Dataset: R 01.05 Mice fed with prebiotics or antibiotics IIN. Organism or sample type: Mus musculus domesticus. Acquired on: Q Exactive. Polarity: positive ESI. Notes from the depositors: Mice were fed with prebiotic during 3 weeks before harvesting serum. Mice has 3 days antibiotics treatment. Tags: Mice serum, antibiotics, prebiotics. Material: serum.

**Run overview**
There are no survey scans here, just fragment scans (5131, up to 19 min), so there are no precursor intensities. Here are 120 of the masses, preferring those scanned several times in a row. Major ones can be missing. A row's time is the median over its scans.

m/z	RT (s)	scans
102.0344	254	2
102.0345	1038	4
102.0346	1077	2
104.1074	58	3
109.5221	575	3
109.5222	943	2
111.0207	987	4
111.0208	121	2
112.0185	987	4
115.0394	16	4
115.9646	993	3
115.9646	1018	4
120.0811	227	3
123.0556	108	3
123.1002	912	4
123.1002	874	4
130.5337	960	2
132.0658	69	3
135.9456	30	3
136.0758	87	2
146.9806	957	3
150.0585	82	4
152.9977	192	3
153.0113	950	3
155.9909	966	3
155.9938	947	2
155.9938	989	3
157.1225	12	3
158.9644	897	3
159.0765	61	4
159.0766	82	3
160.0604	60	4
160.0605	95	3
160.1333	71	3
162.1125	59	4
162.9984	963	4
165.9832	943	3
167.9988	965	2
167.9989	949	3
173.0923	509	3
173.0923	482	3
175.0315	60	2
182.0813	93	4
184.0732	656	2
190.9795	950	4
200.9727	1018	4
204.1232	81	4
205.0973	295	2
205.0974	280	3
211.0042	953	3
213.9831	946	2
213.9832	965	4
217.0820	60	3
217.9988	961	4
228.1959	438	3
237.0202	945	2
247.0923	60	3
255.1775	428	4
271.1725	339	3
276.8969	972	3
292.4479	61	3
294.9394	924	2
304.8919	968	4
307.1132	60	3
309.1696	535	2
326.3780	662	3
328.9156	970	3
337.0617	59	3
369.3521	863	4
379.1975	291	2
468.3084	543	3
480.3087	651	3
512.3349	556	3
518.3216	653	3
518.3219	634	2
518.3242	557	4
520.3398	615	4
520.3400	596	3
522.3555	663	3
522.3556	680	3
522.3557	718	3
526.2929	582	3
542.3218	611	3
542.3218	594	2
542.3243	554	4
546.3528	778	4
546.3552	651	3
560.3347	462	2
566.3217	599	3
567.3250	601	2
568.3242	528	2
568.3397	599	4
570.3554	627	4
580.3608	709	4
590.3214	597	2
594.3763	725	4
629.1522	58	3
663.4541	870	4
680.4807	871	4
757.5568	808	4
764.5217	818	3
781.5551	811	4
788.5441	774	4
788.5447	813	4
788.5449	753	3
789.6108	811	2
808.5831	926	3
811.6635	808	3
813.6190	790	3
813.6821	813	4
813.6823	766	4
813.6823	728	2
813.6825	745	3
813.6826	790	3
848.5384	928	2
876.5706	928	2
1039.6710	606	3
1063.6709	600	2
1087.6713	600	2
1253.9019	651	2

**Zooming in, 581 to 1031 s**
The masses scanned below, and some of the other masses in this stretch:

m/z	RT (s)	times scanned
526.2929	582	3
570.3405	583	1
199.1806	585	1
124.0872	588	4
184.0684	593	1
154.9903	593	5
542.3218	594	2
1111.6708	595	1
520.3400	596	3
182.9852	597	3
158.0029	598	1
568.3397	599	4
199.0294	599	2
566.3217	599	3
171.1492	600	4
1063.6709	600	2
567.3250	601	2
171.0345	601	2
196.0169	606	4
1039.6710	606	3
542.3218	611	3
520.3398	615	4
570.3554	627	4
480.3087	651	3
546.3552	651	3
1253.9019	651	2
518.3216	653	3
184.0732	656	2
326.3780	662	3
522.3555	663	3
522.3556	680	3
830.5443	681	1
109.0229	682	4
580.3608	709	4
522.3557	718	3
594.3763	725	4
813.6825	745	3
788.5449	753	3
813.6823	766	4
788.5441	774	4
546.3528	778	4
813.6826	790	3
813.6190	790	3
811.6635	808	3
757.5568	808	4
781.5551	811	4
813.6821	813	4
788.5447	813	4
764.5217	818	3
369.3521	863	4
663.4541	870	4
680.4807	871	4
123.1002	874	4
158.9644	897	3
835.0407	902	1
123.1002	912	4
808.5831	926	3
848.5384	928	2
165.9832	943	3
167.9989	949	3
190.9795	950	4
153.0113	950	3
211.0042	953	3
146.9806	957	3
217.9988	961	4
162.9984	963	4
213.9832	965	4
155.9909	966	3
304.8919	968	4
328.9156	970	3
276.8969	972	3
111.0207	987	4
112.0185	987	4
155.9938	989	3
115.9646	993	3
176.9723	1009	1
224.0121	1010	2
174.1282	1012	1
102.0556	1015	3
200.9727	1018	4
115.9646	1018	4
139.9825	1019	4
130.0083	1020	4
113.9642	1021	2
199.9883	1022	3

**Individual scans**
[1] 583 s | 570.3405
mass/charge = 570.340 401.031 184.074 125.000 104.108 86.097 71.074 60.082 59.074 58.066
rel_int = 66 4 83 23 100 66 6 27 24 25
Candidate ion formulas, none certain: C26H53NO10P+, score 0.53; C31H49NNaO7+, score 0.30. Assuming C26H53NO10P+: fragment formulas: 184.074 C5H15NO4P+, 125.000 C2H6O4P+, 104.108 C5H14NO+, 86.097 C5H12N+, 60.082 C3H10N+, 58.066 C3H8N+.

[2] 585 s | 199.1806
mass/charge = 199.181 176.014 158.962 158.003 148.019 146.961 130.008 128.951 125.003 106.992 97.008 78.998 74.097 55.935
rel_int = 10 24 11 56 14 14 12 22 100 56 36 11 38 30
Ion formula probably C11H23N2O+. A better scan would help confirm this. Much of the strong signal is not assigned to this ion.

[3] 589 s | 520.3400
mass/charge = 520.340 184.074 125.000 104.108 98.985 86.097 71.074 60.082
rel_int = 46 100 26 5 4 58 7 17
lysophosphatidylcholine; LPC 18:2; C26H50NO7P; [M+H]+.
Peaks:
  520.340 precursor
  184.074 C5H15NO4P+
  125.000 C2H6O4P+
  104.108 C5H14NO+
  98.985 H4O4P+
  86.097 C5H12N+
  60.082 C3H10N+

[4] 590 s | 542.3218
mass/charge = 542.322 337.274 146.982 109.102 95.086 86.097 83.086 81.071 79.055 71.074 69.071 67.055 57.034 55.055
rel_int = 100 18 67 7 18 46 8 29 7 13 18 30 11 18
Comes out with scan 3, and together they fit one molecule, C26H50NO7P, as [M+H]+ there and [M+Na]+ here. Probably LPC 18:2, C26H50NO7P, as [M+Na]+. Estimated probability 0.84.
Peaks:
  542.322 precursor
  337.274 C19H38NaO3+
  146.982 C2H5NaO4P+
  109.102 C8H13+
  95.086 C7H11+
  86.097 C5H12N+
  83.086 C6H11+
  81.071 C6H9+
  79.055 C6H7+
  69.071 C5H9+
  67.055 C5H7+
  57.034 C3H5O+
  55.055 C4H7+

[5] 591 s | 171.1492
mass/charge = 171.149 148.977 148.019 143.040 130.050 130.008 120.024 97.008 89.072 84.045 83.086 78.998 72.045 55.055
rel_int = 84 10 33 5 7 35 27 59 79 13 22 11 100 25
C9H19N2O+; most likely C9H18N2O as [M+H]+. No structure assigned. Estimated probability 0.79.
Ranked candidates for C9H18N2O [M+H]+:
  0.43 3-Cyclohexyl-1,1-dimethylurea, CN(C)C(=O)NC1CCCCC1
  0.57 not listed
Peaks:
  171.149 precursor
  89.072 C3H9N2O+
  84.045 C4H6NO+
  83.086 C6H11+
  72.045 C3H6NO+
  55.055 C4H7+

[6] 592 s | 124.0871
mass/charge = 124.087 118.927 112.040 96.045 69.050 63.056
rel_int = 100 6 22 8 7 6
Ion formula probably C6H10N3+.

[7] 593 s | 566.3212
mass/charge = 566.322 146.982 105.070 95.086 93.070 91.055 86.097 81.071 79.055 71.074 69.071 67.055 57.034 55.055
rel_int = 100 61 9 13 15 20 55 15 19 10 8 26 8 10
C28H50NNaO7P+; most likely C28H50NO7P as [M+Na]+. No structure assigned. Estimated probability 0.95. Likely class: Glycerophospholipids.
Peaks:
  566.322 precursor
  146.982 C2H5NaO4P+
  105.070 C8H9+
  95.086 C7H11+
  93.070 C7H9+
  91.055 C7H7+
  86.097 C5H12N+
  81.071 C6H9+
  79.055 C6H7+
  69.071 C5H9+
  67.055 C5H7+
  57.034 C3H5O+
  55.055 C4H7+

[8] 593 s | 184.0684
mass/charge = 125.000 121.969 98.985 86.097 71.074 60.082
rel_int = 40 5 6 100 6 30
Fragments with one fitting formula: 60.082 C3H10N+.

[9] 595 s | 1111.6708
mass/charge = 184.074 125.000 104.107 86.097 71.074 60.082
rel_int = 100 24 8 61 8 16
Fragments with one fitting formula: 104.107 C5H14NO+, 86.097 C5H12N+, 60.082 C3H10N+.

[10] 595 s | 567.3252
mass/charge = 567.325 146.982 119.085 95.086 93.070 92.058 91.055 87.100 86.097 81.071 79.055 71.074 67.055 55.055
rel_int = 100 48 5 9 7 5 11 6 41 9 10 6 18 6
A weak lead: LPC 20:4, C28H50NO7P, [M+Na]+. The selected precursor is its M+1 isotope peak. Estimated probability 0.50.

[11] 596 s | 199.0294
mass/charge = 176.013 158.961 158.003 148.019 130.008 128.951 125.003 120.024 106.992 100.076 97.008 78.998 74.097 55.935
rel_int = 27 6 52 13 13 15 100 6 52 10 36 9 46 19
No confident match or formula.

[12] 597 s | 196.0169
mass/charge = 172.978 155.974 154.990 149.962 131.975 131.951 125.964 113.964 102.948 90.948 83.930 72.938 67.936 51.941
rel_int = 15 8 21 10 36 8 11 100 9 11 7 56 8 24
Reads as inorganic or metal-containing ion. Estimated probability 0.80.

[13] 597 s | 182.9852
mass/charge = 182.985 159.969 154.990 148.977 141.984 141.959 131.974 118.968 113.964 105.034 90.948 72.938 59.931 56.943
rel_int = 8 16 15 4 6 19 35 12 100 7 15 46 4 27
Reads as inorganic or metal-containing ion. Estimated probability 0.80.

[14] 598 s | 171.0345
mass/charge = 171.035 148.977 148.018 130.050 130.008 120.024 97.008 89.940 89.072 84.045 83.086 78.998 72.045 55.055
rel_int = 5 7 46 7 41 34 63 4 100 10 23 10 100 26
Fragments with one fitting formula: 84.045 C4H6NO+, 55.055 C4H7+.

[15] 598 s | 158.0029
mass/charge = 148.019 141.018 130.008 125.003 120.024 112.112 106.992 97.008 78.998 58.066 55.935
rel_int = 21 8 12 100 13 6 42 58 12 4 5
Precursor loses CO to 130.008.

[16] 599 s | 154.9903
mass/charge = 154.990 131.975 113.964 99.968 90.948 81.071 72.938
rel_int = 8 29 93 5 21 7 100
Reads as inorganic or metal-containing ion. Estimated probability 0.80.

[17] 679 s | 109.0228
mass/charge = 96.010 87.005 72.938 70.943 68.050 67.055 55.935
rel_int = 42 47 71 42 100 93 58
Reads as inorganic or metal-containing ion. A better scan would help confirm this. Estimated probability 0.78.

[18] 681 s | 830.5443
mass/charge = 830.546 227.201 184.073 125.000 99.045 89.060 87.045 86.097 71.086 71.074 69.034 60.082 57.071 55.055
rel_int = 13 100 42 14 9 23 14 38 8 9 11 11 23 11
Fragments with one fitting formula: 99.045 C5H7O2+, 89.060 C4H9O2+, 87.045 C4H7O2+, 86.097 C5H12N+, 71.086 C5H11+, 69.034 C4H5O+, 60.082 C3H10N+, 55.055 C4H7+. Often a marker: 89.060 (polyethylene glycol unit); isomers are possible.

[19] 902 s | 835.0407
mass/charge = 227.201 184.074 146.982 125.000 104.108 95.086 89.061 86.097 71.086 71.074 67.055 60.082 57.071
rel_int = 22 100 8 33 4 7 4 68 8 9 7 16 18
Fragments with one fitting formula: 95.086 C7H11+, 86.097 C5H12N+, 71.086 C5H11+, 67.055 C5H7+, 60.082 C3H10N+.

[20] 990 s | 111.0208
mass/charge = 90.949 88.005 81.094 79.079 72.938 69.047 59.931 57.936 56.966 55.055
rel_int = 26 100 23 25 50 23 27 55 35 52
Ion formula probably C2H8O3P+. A better scan would help confirm this. Much of the strong signal is not assigned to this ion.

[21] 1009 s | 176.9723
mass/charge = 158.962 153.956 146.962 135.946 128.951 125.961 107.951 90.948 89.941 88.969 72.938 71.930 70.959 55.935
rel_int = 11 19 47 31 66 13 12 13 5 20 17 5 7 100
Reads as inorganic or metal-containing ion. Estimated probability 0.80.

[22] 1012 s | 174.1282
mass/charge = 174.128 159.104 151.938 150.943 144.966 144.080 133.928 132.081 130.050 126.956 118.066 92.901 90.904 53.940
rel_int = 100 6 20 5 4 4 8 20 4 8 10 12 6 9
Ion formula C12H16N+; adduct and structure open.

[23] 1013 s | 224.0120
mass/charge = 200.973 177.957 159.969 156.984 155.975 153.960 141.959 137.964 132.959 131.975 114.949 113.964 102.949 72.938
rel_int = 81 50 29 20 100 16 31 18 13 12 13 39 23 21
Reads as inorganic or metal-containing ion. Estimated probability 0.80.

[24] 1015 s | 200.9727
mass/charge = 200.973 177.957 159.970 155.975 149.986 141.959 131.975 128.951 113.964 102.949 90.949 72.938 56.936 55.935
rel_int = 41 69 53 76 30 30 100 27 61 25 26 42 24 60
Reads as inorganic or metal-containing ion. Estimated probability 0.80.

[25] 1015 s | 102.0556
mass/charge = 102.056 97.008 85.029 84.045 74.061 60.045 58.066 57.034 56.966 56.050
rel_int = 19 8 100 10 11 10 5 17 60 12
C4H8NO2+; most likely C4H7NO2 as [M+H]+. No structure assigned. Estimated probability 0.73.
Ranked candidates for C4H7NO2 [M+H]+:
  0.17 Acetoacetamide, CC(=O)CC(N)=O
  0.83 not listed
Peaks:
  102.056 precursor
  85.029 C4H5O2+
  84.045 C4H6NO+
  74.061 C3H8NO+
  60.045 C2H6NO+
  58.066 C3H8N+
  57.034 C3H5O+
  56.050 C3H6N+

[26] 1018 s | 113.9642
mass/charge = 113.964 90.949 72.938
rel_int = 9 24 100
Probably not a sample metabolite as such: iron adduct ion, FeC2H4NO+. A better scan would help confirm this. Estimated probability 0.94.

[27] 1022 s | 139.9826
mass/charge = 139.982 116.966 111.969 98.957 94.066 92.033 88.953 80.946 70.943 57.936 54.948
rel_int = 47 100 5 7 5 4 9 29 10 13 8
Reads as inorganic or metal-containing ion. Estimated probability 0.80.

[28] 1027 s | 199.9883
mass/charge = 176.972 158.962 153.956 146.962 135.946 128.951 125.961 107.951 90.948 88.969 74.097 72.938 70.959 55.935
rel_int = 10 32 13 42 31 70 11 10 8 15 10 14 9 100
Reads as inorganic or metal-containing ion. Estimated probability 0.80.

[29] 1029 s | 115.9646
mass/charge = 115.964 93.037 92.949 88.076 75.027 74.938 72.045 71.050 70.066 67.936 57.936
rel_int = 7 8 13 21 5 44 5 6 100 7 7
Unassigned.

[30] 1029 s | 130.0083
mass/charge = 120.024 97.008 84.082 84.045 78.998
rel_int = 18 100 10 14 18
Probably not a sample metabolite as such: aluminium adduct ion, AlC3H5NO3+. Estimated probability 0.52.

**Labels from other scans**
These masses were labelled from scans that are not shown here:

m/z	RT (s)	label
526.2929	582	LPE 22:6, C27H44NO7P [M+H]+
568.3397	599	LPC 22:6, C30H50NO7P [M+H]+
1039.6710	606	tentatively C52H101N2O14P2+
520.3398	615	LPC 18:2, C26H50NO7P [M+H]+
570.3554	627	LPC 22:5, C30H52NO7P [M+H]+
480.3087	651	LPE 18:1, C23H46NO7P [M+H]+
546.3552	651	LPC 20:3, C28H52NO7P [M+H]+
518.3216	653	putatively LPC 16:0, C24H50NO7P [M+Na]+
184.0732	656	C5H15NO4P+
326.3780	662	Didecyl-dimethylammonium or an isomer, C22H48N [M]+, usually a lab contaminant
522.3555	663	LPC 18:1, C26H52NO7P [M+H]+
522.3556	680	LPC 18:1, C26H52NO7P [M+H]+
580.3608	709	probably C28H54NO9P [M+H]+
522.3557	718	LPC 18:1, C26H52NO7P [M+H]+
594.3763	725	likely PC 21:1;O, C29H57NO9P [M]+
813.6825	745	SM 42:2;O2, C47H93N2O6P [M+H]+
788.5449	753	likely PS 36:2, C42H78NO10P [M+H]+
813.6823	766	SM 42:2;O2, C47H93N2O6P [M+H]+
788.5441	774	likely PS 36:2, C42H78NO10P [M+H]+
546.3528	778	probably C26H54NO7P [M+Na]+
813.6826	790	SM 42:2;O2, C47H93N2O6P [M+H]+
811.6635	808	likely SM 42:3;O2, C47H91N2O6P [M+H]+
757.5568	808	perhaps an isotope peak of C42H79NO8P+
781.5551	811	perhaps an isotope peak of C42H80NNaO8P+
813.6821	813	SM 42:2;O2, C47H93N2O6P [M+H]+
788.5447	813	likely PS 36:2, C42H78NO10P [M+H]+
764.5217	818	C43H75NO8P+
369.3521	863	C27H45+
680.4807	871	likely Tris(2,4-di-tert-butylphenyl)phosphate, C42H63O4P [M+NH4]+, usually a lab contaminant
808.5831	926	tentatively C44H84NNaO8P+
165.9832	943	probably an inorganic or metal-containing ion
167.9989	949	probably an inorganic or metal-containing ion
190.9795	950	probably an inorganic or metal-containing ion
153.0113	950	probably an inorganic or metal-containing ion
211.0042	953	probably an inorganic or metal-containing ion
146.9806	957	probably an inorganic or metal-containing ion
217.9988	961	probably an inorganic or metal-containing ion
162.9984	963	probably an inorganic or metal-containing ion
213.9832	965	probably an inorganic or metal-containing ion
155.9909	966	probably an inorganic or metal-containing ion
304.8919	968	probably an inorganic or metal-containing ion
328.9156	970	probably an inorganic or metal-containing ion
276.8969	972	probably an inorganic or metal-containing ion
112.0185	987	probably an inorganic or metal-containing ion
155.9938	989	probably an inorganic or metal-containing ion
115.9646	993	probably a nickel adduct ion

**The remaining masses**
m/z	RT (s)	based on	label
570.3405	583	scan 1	unassigned
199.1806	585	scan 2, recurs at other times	tentatively C11H23N2O+ (the spectrum may be mixed) (perhaps background, or a peak's tail)
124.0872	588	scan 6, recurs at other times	tentatively C6H10N3+ (perhaps background, or a peak's tail)
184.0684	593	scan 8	unassigned
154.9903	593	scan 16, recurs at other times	probably an inorganic or metal-containing ion (perhaps background, or a peak's tail)
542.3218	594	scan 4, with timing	probably [M+Na]+ of the molecule that gives 520.3400 (LPC 18:2)
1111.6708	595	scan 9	unassigned
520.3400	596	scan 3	LPC 18:2, C26H50NO7P [M+H]+
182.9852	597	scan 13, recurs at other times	probably an inorganic or metal-containing ion (perhaps background, or a peak's tail)
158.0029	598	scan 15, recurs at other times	unassigned (perhaps background, or a peak's tail)
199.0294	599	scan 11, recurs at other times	unassigned (perhaps background, or a peak's tail)
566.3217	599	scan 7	probably C28H50NO7P [M+Na]+
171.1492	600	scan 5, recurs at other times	probably C9H18N2O [M+H]+ (perhaps background, or a peak's tail)
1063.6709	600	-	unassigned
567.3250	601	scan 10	perhaps an isotope peak of C28H50NNaO7P+
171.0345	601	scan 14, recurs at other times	unassigned (perhaps background, or a peak's tail)
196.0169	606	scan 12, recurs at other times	probably an inorganic or metal-containing ion (perhaps background, or a peak's tail)
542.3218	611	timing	probably [M+Na]+ of the molecule that gives 520.3398 (LPC 18:2)
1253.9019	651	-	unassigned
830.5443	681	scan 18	unassigned
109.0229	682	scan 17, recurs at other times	probably an inorganic or metal-containing ion (perhaps background, or a peak's tail)
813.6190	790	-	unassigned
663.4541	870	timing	probably [M+H]+ of the molecule that gives 680.4807 (likely Tris(2,4-di-tert-butylphenyl)phosphate), usually a lab contaminant
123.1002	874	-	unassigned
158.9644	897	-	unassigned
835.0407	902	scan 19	unassigned
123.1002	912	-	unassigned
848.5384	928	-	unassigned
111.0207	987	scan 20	tentatively C2H8O3P+ (the spectrum may be mixed)
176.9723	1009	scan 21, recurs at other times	probably an inorganic or metal-containing ion (perhaps background, or a peak's tail)
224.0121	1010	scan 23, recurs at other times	probably an inorganic or metal-containing ion (perhaps background, or a peak's tail)
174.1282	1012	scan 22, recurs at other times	probably C12H16N+ (perhaps background, or a peak's tail)
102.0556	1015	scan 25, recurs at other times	probably C4H7NO2 [M+H]+ (perhaps background, or a peak's tail)
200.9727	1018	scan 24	probably an inorganic or metal-containing ion
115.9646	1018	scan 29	unassigned
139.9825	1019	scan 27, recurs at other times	probably an inorganic or metal-containing ion (perhaps background, or a peak's tail)
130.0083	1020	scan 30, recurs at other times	probably an aluminium adduct ion (perhaps background, or a peak's tail)
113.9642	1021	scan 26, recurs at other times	probably an iron adduct ion (perhaps background, or a peak's tail)
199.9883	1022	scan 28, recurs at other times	probably an inorganic or metal-containing ion (perhaps background, or a peak's tail)

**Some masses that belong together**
- At 596 s, 2 masses probably come from one molecule, LPC 18:2 (C26H50NO7P): 520.3400 [M+H]+ and 542.3218 [M+Na]+.
- At 615 s, 2 masses probably come from one molecule, LPC 18:2 (C26H50NO7P): 520.3398 [M+H]+ and 542.3218 [M+Na]+.
- At 871 s, 2 masses probably come from one molecule, likely Tris(2,4-di-tert-butylphenyl)phosphate (C42H63O4P), usually a lab contaminant: 680.4807 [M+NH4]+ and 663.4541 [M+H]+.